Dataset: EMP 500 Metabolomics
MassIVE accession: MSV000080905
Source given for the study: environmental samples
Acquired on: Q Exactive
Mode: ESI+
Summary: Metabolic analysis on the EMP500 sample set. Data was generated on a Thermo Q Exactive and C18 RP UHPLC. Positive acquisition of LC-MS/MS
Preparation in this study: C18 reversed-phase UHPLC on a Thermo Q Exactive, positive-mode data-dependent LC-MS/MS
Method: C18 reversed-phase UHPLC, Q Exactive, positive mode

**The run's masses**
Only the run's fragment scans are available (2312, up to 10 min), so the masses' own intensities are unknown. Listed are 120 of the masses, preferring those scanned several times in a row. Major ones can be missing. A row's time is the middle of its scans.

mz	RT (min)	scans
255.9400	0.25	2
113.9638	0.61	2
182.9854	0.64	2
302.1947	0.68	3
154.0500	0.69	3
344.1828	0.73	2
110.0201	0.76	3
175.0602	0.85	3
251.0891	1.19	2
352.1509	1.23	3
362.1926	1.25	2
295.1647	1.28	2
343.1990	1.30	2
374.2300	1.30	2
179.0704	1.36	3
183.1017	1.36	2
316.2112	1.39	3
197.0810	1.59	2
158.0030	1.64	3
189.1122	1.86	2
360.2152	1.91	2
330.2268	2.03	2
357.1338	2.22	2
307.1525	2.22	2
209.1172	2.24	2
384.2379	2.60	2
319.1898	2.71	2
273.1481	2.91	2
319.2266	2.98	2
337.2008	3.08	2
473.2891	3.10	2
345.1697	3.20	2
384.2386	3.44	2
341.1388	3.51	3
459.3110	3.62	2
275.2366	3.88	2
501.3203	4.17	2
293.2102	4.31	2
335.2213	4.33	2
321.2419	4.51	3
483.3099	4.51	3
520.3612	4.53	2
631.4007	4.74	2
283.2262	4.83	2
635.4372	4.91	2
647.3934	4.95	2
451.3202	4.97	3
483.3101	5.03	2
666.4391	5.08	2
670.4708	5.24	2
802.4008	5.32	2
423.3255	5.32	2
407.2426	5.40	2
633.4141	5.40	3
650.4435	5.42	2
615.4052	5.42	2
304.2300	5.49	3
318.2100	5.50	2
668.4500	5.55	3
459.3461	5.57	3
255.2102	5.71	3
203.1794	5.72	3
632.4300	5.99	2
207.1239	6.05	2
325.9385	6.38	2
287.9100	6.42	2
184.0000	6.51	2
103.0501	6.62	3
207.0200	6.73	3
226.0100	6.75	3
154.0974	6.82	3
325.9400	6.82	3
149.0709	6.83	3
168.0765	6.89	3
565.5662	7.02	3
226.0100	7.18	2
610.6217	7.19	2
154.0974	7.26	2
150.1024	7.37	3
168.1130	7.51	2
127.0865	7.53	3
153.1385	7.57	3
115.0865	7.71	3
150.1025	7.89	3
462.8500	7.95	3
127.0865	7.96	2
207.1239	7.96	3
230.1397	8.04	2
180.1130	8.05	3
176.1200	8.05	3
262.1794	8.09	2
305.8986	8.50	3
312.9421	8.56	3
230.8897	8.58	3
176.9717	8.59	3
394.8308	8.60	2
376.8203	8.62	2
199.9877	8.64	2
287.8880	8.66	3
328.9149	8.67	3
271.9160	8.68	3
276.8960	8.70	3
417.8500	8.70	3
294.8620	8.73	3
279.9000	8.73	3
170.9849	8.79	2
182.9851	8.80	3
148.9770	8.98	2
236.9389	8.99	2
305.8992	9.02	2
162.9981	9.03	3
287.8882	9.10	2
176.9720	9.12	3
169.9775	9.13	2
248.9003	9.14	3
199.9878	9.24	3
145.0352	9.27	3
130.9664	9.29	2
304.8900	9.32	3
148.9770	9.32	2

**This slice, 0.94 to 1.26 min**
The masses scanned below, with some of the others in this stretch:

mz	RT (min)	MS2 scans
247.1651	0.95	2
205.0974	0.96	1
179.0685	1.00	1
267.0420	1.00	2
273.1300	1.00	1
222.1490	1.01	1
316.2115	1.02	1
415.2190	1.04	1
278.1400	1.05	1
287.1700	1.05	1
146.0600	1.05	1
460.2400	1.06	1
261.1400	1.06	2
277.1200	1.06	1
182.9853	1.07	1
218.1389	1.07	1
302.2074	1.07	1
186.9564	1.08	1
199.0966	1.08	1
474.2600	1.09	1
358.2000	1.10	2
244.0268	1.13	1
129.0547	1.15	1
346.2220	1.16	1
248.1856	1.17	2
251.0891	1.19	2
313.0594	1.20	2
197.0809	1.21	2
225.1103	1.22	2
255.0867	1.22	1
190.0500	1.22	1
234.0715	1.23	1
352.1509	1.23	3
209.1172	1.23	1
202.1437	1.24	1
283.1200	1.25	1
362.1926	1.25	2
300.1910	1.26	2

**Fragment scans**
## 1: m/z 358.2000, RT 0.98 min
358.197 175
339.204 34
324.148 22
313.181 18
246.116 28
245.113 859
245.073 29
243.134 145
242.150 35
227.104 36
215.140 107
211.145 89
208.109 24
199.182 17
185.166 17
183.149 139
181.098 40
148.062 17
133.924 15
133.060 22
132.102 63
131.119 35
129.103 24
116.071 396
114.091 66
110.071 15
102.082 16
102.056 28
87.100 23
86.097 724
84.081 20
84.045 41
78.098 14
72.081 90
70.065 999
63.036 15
Small ions: 132.102 C6H14NO2+, 116.071 C5H10NO2+, 114.091 C6H12NO+, 86.097 C5H12N+, 72.081 C4H10N+, 70.065 C4H8N+. Possible markers: 86.097 (leucine or isoleucine immonium), 70.065 (proline immonium). Formula: undetermined. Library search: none.

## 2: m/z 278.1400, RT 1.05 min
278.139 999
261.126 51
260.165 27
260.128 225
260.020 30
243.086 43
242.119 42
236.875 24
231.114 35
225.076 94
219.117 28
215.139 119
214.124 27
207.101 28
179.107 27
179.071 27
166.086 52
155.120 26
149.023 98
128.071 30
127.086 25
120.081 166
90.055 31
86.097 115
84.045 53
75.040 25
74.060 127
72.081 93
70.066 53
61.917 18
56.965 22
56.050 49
Best ion formula, uncertain: C15H20NO4+. This scan alone may not settle the call.
Assigned peaks: 56.050: C3H6N+; 70.066: C4H8N+; 72.081: C4H10N+; 74.060: C3H8NO+; 84.045: C4H6NO+; 86.097: C5H12N+; 90.055: C3H8NO2+; 120.081: C8H10N+; 128.071: C6H10NO2+; 149.023: C8H5O3+; 166.086: C9H12NO2+; 179.071: C10H11O3+; 179.107: C11H15O2+; 214.124: C14H16NO+; 242.119: C15H16NO2+; 260.128: C15H18NO3+; 278.139: C15H20NO4+ (precursor)

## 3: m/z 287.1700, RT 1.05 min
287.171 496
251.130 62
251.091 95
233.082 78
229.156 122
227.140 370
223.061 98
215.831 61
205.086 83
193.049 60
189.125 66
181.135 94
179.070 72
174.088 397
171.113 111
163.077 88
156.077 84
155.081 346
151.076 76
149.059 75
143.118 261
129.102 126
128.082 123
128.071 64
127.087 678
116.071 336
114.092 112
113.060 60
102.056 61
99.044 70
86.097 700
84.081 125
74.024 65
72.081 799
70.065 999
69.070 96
Small ions: 171.113 C8H15N2O2+, 143.118 C7H15N2O+, 129.102 C6H13N2O+, 128.071 C6H10NO2+, 127.087 C6H11N2O+, 116.071 C5H10NO2+, 114.092 C6H12NO+, 102.056 C4H8NO2+, 86.097 C5H12N+, 84.081 C5H10N+, 74.024 C2H4NO2+, 72.081 C4H10N+, 70.065 C4H8N+, 69.070 C5H9+. Possible markers: 86.097 (leucine or isoleucine immonium), 70.065 (proline immonium). Formula: undetermined. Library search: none.

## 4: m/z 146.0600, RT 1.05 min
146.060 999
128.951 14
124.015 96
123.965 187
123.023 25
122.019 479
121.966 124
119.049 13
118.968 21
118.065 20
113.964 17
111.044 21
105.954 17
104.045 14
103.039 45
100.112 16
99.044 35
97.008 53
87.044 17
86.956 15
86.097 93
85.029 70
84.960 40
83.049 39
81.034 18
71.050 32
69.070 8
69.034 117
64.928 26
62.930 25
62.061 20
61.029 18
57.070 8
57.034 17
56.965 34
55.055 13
Composition C9H8NO+; not identified further. This scan alone may not settle the call.

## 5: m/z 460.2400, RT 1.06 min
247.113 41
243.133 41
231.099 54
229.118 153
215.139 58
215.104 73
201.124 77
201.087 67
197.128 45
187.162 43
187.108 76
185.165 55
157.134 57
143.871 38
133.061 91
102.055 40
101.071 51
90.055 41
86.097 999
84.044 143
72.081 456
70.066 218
Composition C19H34N5O8+; not identified further.
Assigned peaks: 70.066: C4H8N+; 72.081: C4H10N+; 84.044: C4H6NO+; 86.097: C5H12N+; 90.055: C3H8NO2+; 101.071: C4H9N2O+; 102.055: C4H8NO2+; 133.061: C4H9N2O3+; 157.134: C8H17N2O+; 185.165: C10H21N2O+; 187.108: C8H15N2O3+; 197.128: C10H17N2O2+; 201.087: C8H13N2O4+; 201.124: C9H17N2O3+; 215.104: C9H15N2O4+; 215.139: C10H19N2O3+; 229.118: C10H17N2O4+

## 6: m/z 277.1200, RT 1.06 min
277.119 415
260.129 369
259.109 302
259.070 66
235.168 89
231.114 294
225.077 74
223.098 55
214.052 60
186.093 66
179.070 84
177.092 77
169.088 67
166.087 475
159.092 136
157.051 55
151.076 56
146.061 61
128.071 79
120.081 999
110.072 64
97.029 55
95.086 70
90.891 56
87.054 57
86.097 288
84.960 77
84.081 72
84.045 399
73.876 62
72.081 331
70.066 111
Losses from the precursor: H2O to 259.109, CH2O2 to 231.114. Small ions: 159.092 C10H11N2+, 151.076 C9H11O2+, 120.081 C8H10N+, 97.029 C5H5O2+, 95.086 C7H11+, 86.097 C5H12N+, 84.081 C5H10N+, 84.045 C4H6NO+, 72.081 C4H10N+, 70.066 C4H8N+. Possible markers: 120.081 (phenylalanine immonium), 86.097 (leucine or isoleucine immonium), 84.045 (glutamate or glutamine fragment). Tentative formulas, best first: C11H18FN2O5+, score 0.13. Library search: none.

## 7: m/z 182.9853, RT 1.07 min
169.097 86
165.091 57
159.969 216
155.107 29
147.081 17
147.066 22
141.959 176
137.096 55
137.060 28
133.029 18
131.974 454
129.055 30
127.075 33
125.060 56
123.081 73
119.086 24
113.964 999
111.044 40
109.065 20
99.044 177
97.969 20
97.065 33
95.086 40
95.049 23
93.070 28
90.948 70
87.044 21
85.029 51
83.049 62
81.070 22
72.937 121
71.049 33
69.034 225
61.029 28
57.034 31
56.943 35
Reads as iron adduct ion (FeC5H7N2O2+). This scan alone may not settle the call.

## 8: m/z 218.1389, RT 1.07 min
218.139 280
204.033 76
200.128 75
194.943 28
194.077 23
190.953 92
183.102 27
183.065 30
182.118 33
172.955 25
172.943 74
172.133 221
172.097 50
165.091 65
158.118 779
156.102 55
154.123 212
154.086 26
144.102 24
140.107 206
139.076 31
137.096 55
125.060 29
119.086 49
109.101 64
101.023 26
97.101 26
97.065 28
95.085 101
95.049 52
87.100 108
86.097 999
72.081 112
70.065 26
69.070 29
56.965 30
Composition C10H20NO4+; not identified further.
Assigned peaks: 72.081: C4H10N+; 86.097: C5H12N+; 95.049: C6H7O+; 95.085: C7H11+; 109.101: C8H13+; 119.086: C9H11+; 137.096: C9H13O+; 140.107: C8H14NO+; 154.123: C9H16NO+; 156.102: C8H14NO2+; 158.118: C8H16NO2+; 165.091: C10H13O2+; 172.097: C8H14NO3+; 172.133: C9H18NO2+; 200.128: C10H18NO3+; 218.139: C10H20NO4+ (precursor)

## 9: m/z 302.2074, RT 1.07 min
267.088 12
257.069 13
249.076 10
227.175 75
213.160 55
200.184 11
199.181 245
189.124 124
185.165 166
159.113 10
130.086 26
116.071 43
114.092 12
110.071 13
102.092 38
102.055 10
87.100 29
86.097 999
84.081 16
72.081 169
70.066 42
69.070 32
Ion C14H28N3O4+, likely [M+H]+ of C14H27N3O4; structure open.
Assigned peaks: 70.066: C4H8N+; 72.081: C4H10N+; 86.097: C5H12N+; 116.071: C5H10NO2+; 185.165: C10H21N2O+; 189.124: C8H17N2O3+; 199.181: C11H23N2O+; 213.160: C11H21N2O2+; 227.175: C12H23N2O2+

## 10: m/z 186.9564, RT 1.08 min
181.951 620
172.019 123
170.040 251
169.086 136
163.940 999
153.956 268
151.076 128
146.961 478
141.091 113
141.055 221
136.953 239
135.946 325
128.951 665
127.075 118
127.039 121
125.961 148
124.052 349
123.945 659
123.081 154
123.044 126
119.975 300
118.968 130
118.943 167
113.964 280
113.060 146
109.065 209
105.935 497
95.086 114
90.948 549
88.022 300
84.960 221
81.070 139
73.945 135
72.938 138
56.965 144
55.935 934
Reads as inorganic or metal-containing ion.

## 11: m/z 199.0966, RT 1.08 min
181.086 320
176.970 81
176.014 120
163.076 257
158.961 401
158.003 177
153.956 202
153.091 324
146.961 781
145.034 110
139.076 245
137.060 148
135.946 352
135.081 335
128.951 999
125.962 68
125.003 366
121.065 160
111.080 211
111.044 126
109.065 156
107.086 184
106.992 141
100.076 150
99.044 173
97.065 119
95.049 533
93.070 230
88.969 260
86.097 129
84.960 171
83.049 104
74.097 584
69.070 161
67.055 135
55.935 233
Losses from the precursor: H2O to 181.086, 2 H2O to 163.076, CH2O2 to 153.091, CH2O2 + H2O to 135.081. Small ions: 135.081 C9H11O+, 121.065 C8H9O+, 111.044 C6H7O2+, 109.065 C7H9O+, 107.086 C8H11+, 99.044 C5H7O2+, 97.065 C6H9O+, 95.049 C6H7O+, 93.070 C7H9+, 83.049 C5H7O+, 69.070 C5H9+, 67.055 C5H7+. Formula: undetermined. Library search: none.

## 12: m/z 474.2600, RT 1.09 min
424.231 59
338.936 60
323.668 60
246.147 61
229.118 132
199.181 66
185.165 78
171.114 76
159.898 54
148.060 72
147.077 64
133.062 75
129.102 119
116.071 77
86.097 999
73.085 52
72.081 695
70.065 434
Small ions: 147.077 C5H11N2O3+, 116.071 C5H10NO2+, 86.097 C5H12N+, 72.081 C4H10N+, 70.065 C4H8N+. Possible markers: 86.097 (leucine or isoleucine immonium), 70.065 (proline immonium). Tentative formulas, best first: C25H36N3O6+, score 0.23. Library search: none.

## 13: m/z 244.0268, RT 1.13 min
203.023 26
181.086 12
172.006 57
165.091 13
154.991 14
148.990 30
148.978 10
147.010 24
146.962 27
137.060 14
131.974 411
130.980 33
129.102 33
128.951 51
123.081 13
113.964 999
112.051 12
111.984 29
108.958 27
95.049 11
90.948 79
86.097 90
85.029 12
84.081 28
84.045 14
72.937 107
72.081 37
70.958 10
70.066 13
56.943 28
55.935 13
Reads as inorganic or metal-containing ion.

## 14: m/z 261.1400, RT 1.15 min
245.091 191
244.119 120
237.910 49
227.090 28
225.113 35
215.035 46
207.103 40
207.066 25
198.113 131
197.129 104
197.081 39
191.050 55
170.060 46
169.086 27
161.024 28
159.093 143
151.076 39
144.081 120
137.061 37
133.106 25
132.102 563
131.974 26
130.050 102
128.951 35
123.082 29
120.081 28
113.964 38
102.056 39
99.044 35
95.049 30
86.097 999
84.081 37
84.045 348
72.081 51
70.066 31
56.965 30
Small ions: 132.102 C6H14NO2+, 86.097 C5H12N+, 84.045 C4H6NO+, 72.081 C4H10N+. Possible markers: 86.097 (leucine or isoleucine immonium), 84.045 (glutamate or glutamine fragment). Formula: undetermined. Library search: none.

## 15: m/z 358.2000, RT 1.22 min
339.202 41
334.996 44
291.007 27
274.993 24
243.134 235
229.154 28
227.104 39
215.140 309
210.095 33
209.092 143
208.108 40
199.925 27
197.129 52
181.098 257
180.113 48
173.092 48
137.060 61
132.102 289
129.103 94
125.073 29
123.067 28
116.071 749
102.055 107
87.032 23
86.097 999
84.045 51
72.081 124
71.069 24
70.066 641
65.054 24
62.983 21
Small ions: 132.102 C6H14NO2+, 129.103 C6H13N2O+, 116.071 C5H10NO2+, 102.055 C4H8NO2+, 86.097 C5H12N+, 84.045 C4H6NO+, 72.081 C4H10N+, 70.066 C4H8N+. Possible markers: 86.097 (leucine or isoleucine immonium), 70.066 (proline immonium). Formula: undetermined. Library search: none.

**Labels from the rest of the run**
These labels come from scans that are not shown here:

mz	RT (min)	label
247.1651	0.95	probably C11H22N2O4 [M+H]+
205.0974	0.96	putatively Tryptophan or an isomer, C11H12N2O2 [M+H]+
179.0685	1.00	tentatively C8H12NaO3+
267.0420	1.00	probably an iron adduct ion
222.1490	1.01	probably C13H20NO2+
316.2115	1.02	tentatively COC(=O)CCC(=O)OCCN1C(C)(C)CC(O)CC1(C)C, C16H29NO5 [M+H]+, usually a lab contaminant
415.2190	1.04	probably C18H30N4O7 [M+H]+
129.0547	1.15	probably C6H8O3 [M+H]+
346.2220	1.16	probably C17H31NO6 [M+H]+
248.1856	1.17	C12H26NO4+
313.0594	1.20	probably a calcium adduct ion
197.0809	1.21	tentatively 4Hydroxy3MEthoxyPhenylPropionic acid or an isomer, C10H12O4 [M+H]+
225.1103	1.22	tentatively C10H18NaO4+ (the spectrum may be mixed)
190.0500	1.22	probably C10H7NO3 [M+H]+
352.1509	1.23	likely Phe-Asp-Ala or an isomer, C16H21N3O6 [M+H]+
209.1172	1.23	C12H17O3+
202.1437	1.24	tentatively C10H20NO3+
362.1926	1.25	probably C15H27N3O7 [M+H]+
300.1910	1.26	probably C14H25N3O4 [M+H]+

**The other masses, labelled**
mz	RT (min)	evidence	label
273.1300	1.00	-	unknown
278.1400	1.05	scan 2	tentatively C15H20NO4+
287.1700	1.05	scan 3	unknown
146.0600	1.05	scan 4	probably C9H8NO+
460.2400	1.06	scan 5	C19H34N5O8+
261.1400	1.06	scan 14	unknown
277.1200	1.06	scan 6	unknown
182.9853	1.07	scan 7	probably an iron adduct ion
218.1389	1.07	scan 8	C10H20NO4+
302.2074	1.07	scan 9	probably C14H27N3O4 [M+H]+
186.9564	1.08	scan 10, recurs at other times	probably an inorganic or metal-containing ion (perhaps background, or a peak's tail)
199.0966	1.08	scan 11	unknown
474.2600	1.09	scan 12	unknown
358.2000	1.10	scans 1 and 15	unknown
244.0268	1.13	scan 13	probably an inorganic or metal-containing ion
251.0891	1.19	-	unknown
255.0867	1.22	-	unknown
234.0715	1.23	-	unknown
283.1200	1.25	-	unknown